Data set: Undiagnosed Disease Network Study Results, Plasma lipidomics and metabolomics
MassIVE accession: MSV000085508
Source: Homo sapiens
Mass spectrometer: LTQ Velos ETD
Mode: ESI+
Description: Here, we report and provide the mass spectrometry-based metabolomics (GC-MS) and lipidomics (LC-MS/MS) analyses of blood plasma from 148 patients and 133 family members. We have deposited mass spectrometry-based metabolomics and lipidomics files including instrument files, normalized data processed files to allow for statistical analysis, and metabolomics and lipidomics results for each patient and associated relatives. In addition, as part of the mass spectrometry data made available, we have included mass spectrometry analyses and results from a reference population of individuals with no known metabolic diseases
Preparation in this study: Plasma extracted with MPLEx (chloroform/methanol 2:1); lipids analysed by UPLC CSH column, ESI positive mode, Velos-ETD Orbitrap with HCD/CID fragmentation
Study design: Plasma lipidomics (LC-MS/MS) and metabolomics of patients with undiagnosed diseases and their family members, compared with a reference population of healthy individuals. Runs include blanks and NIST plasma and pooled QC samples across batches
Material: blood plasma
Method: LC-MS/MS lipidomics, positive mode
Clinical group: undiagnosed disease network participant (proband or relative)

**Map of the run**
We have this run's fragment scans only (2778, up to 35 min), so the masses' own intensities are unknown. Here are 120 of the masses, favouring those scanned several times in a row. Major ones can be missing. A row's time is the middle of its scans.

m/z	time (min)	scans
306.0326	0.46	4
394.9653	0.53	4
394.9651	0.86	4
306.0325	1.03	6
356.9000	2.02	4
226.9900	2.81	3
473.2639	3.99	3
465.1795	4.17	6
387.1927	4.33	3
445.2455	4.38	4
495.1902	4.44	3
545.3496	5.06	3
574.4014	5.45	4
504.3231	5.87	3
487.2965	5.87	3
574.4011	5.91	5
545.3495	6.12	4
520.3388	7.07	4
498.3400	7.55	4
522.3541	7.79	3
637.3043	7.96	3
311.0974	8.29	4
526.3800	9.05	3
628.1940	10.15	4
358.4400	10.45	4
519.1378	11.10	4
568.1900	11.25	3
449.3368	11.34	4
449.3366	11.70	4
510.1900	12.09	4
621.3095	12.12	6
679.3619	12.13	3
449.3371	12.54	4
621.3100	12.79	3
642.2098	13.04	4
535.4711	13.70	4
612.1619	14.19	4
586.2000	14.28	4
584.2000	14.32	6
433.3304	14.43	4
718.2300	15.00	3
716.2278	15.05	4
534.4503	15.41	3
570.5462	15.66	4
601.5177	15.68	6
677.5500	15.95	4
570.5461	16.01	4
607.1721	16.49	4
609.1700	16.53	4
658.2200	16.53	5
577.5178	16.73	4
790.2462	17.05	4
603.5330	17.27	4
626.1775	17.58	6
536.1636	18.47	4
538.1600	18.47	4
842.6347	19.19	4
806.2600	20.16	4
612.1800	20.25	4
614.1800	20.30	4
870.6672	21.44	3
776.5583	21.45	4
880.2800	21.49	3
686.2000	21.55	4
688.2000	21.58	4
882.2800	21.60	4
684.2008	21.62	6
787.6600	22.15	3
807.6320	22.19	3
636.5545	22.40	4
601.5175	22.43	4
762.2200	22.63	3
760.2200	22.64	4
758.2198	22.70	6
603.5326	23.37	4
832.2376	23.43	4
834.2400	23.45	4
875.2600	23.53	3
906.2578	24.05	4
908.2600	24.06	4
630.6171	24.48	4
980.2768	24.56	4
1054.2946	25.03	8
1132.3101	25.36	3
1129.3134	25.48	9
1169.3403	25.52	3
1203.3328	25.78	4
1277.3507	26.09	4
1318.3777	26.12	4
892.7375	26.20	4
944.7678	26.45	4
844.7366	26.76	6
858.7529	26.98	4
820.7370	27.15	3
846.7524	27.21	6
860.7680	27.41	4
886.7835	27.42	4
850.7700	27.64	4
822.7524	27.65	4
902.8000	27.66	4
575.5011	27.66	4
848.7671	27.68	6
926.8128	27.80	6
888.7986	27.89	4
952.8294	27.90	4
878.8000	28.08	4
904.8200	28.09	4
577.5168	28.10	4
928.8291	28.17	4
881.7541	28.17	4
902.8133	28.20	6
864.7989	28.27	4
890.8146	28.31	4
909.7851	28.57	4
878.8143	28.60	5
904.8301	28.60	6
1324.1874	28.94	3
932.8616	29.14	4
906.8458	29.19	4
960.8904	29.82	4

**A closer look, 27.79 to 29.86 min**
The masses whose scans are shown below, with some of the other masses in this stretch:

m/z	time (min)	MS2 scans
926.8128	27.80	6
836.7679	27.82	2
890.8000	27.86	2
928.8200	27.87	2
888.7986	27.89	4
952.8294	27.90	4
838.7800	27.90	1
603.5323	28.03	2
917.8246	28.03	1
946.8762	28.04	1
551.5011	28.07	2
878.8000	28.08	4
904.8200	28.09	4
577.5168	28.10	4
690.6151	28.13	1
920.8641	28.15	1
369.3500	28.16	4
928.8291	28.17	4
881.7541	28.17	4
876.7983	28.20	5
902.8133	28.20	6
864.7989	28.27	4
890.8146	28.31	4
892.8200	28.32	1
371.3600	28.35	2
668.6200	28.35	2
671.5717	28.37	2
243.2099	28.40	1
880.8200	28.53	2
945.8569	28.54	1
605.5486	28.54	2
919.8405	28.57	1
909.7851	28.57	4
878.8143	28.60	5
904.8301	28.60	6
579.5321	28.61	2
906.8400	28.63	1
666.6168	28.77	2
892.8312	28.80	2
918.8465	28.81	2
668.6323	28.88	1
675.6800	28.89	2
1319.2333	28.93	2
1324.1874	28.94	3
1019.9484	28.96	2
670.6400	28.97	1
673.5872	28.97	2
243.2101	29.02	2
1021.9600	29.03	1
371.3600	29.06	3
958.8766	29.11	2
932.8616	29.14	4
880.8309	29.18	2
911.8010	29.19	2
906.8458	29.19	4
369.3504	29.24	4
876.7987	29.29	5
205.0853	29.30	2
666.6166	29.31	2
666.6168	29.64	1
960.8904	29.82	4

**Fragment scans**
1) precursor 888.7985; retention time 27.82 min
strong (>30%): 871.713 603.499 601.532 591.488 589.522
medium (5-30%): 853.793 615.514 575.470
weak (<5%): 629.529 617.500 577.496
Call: Best ion formula, uncertain: C56H106NO6+.

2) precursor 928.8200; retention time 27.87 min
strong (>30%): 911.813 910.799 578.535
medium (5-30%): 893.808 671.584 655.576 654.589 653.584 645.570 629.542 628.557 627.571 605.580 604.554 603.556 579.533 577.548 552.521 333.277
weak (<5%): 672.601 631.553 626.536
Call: Best ion formula, uncertain: C59H108NO6+. The selected precursor is its M+2 isotope peak.

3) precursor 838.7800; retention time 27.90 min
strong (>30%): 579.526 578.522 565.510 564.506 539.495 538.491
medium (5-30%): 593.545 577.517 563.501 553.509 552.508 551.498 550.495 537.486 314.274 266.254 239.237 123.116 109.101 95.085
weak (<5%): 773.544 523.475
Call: Low-mass fragments fit 109.101 C8H13+, 95.085 C7H11+.

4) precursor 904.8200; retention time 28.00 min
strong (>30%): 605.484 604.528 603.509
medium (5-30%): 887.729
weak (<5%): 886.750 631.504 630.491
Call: Best ion formula, uncertain: C57H108NO6+. The selected precursor is its M+2 isotope peak.

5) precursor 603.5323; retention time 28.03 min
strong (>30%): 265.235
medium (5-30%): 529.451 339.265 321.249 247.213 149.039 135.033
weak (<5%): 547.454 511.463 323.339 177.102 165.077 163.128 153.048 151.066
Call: Composition C39H71O4+; not identified further. A better scan would help confirm this. Much of the strong signal is not assigned to this ion.

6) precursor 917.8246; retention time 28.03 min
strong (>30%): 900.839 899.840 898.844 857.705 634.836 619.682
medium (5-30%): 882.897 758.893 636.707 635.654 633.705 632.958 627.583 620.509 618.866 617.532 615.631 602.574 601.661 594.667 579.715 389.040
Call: Best ion formula, uncertain: C57H109N2O6+. A better scan would help confirm this. Much of the strong signal is not assigned to this ion.

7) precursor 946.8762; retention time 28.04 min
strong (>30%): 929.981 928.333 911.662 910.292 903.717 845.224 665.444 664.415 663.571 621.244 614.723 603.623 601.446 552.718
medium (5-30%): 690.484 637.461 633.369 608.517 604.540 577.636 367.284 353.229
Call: Best ion formula, uncertain: C60H116NO6+. Much of the strong signal is not assigned to this ion.

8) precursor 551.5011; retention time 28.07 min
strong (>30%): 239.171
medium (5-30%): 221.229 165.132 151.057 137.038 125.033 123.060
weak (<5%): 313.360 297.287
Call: Composition C35H67O4+; not identified further. A better scan would help confirm this. Much of the strong signal is not assigned to this ion.

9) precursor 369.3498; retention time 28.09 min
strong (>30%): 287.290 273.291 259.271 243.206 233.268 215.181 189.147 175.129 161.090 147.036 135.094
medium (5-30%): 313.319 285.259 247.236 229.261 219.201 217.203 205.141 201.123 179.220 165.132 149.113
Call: Best ion formula, uncertain: C27H45+. A better scan would help confirm this. Much of the strong signal is not assigned to this ion.

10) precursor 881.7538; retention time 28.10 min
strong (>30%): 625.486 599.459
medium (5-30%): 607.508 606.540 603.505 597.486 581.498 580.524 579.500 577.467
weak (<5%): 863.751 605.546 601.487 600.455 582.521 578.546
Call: Best ion formula, uncertain: C55H102NaO6+. A better scan would help confirm this.

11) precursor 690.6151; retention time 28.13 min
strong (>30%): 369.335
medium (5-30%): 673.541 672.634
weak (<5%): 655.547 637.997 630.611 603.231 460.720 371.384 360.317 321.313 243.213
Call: Best ion formula, uncertain: C47H80NO2+. A better scan would help confirm this.

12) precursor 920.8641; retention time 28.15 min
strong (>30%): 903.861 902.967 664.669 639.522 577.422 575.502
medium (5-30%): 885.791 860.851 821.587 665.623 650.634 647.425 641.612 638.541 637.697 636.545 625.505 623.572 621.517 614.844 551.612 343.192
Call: Best ion formula, uncertain: C58H114NO6+. A better scan would help confirm this. Much of the strong signal is not assigned to this ion.

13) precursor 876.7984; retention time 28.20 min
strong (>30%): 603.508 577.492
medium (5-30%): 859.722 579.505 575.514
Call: Best ion formula, uncertain: C55H106NO6+. Much of the strong signal is not assigned to this ion.

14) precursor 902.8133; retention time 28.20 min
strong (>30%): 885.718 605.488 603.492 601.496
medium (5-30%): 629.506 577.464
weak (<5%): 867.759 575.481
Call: Composition C57H108NO6+; not identified further. A better scan would help confirm this. Much of the strong signal is not assigned to this ion.

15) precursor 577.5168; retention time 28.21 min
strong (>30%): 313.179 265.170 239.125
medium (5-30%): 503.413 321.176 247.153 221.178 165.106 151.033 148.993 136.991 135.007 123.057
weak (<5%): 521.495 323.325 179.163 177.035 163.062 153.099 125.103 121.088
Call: Composition C37H69O4+; not identified further. A better scan would help confirm this. Much of the strong signal is not assigned to this ion.

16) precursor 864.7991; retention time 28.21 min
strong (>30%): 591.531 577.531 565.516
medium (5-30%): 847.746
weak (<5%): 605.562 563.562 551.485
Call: Ion C54H106NO6+, likely [M+NH4]+ of C54H102O6; structure open.

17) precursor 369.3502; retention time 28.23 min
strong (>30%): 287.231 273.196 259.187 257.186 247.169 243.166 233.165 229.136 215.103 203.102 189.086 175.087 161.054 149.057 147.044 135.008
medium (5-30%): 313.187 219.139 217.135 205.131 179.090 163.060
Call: Composition C27H45+; not identified further. A better scan would help confirm this. Much of the strong signal is not assigned to this ion.

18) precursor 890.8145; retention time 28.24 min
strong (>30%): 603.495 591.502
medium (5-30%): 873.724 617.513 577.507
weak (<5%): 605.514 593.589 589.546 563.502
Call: Composition C56H108NO6+; not identified further.

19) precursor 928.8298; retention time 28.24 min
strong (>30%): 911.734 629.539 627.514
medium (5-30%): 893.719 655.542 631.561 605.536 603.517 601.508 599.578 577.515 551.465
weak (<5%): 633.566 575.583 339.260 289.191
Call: Composition C59H110NO6+; not identified further. A better scan would help confirm this. Much of the strong signal is not assigned to this ion.

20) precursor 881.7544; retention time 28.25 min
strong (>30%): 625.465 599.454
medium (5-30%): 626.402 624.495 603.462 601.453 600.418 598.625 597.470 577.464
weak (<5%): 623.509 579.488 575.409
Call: Composition C55H102NaO6+; not identified further. A better scan would help confirm this. Much of the strong signal is not assigned to this ion.

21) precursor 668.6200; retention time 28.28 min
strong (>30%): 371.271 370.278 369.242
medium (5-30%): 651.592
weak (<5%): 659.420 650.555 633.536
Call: Best ion formula, uncertain: C41H82NO5+. A better scan would help confirm this. Much of the strong signal is not assigned to this ion.

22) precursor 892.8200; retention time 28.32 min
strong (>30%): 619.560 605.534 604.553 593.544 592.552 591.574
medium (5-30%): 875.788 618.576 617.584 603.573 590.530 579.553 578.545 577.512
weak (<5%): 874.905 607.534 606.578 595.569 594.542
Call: Best ion formula, uncertain: C56H108NO6+. The selected precursor is its M+2 isotope peak.

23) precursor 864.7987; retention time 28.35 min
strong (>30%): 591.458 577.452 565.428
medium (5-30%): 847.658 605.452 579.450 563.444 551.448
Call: Composition C54H106NO6+; not identified further. A better scan would help confirm this. Much of the strong signal is not assigned to this ion.

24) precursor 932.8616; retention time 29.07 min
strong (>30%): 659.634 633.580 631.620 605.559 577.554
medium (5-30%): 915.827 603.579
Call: Best ion formula, uncertain: C59H114NO6+.
Assigned peaks: 577.554: C38H73O3+ | 633.580: C41H77O4+ | 659.634: C44H83O3+

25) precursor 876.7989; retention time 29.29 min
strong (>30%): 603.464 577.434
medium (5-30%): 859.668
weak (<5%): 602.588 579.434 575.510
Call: Composition C55H106NO6+; not identified further. A better scan would help confirm this. Much of the strong signal is not assigned to this ion.

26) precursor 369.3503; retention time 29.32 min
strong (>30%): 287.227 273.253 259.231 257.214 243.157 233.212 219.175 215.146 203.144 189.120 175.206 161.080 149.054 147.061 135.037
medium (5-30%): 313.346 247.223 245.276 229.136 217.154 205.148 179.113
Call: Composition C27H45+; not identified further. A better scan would help confirm this. Much of the strong signal is not assigned to this ion.

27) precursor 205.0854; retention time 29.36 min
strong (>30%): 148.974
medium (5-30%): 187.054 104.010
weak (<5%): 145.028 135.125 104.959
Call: Best ion formula, uncertain: C12H13O3+. A better scan would help confirm this. Much of the strong signal is not assigned to this ion.

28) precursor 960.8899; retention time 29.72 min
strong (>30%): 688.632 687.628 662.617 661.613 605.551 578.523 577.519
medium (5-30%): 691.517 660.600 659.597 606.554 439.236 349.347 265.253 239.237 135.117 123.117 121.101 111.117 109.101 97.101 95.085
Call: Composition C61H118NO6+; not identified further. Class: Glycerolipids.
Assigned peaks: 95.085: C7H11+ | 97.101: C7H13+ | 109.101: C8H13+ | 111.117: C8H15+ | 121.101: C9H13+ | 123.117: C9H15+ | 135.117: C10H15+ | 239.237: C16H31O+ | 265.253: C18H33O+ | 349.347: C24H45O+ | 577.519: C37H69O4+ | 605.551: C39H73O4+ | 659.597: C43H79O4+ | 661.613: C43H81O4+ | 687.628: C45H83O4+

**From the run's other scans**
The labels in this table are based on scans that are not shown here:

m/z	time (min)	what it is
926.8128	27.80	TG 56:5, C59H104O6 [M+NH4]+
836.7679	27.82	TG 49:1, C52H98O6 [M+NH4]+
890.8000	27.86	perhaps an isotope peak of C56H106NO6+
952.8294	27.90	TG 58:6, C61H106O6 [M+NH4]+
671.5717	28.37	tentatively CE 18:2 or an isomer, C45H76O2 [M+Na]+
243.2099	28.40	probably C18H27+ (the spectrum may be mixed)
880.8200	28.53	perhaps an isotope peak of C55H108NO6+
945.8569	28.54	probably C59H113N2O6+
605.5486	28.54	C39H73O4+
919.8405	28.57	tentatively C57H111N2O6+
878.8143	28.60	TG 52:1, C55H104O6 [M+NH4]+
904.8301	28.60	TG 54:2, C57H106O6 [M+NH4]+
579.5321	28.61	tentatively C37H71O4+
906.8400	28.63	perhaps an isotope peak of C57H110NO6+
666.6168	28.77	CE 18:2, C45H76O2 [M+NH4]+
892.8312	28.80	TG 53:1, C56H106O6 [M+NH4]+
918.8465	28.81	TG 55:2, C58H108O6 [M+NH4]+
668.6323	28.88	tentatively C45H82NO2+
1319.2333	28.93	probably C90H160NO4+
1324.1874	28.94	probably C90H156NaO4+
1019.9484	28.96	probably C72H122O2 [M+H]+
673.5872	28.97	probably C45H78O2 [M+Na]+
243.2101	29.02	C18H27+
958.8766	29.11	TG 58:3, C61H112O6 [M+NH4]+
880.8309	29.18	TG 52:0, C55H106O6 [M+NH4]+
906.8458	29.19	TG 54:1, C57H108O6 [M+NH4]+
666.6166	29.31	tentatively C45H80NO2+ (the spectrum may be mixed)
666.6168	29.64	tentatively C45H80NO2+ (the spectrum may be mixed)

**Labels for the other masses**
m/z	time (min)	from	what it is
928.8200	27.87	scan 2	perhaps an isotope peak of C59H108NO6+
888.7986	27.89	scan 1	tentatively C56H106NO6+
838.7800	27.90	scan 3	no label
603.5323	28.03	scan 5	probably C39H71O4+ (the spectrum may be mixed)
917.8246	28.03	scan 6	tentatively C57H109N2O6+ (the spectrum may be mixed)
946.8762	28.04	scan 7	tentatively C60H116NO6+ (the spectrum may be mixed)
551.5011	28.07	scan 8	probably C35H67O4+ (the spectrum may be mixed)
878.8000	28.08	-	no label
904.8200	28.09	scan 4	perhaps an isotope peak of C57H108NO6+
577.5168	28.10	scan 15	probably C37H69O4+ (the spectrum may be mixed)
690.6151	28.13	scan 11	tentatively C47H80NO2+
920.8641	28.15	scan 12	tentatively C58H114NO6+ (the spectrum may be mixed)
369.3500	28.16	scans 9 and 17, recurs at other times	tentatively C27H45+ (the spectrum may be mixed) (perhaps background, or a peak's tail)
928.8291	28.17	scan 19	probably C59H110NO6+ (the spectrum may be mixed)
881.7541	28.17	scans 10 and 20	tentatively C55H102NaO6+
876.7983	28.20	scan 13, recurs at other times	tentatively C55H106NO6+ (the spectrum may be mixed) (perhaps background, or a peak's tail)
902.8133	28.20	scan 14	probably C57H108NO6+ (the spectrum may be mixed)
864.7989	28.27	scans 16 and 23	probably C54H102O6 [M+NH4]+
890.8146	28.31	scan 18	probably C56H108NO6+
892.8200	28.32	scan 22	perhaps an isotope peak of C56H108NO6+
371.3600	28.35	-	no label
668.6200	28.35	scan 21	tentatively C41H82NO5+ (the spectrum may be mixed)
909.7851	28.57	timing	probably [M+Na]+ of the molecule that gives 904.8301 (TG 54:2)
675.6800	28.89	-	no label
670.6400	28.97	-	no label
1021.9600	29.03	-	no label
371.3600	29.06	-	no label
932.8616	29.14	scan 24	tentatively C59H114NO6+
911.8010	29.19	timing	probably [M+Na]+ of the molecule that gives 906.8458 (TG 54:1)
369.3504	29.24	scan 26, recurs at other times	probably C27H45+ (the spectrum may be mixed) (perhaps background, or a peak's tail)
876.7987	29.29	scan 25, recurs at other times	probably C55H106NO6+ (the spectrum may be mixed) (perhaps background, or a peak's tail)
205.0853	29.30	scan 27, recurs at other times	tentatively C12H13O3+ (the spectrum may be mixed) (perhaps background, or a peak's tail)
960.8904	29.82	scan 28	C61H118NO6+

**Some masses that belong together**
- At 28.60 min, 2 masses probably come from one molecule, TG 54:2 (C57H106O6): 904.8301 [M+NH4]+ and 909.7851 [M+Na]+.
- At 29.19 min, 2 masses probably come from one molecule, TG 54:1 (C57H108O6): 906.8458 [M+NH4]+ and 911.8010 [M+Na]+.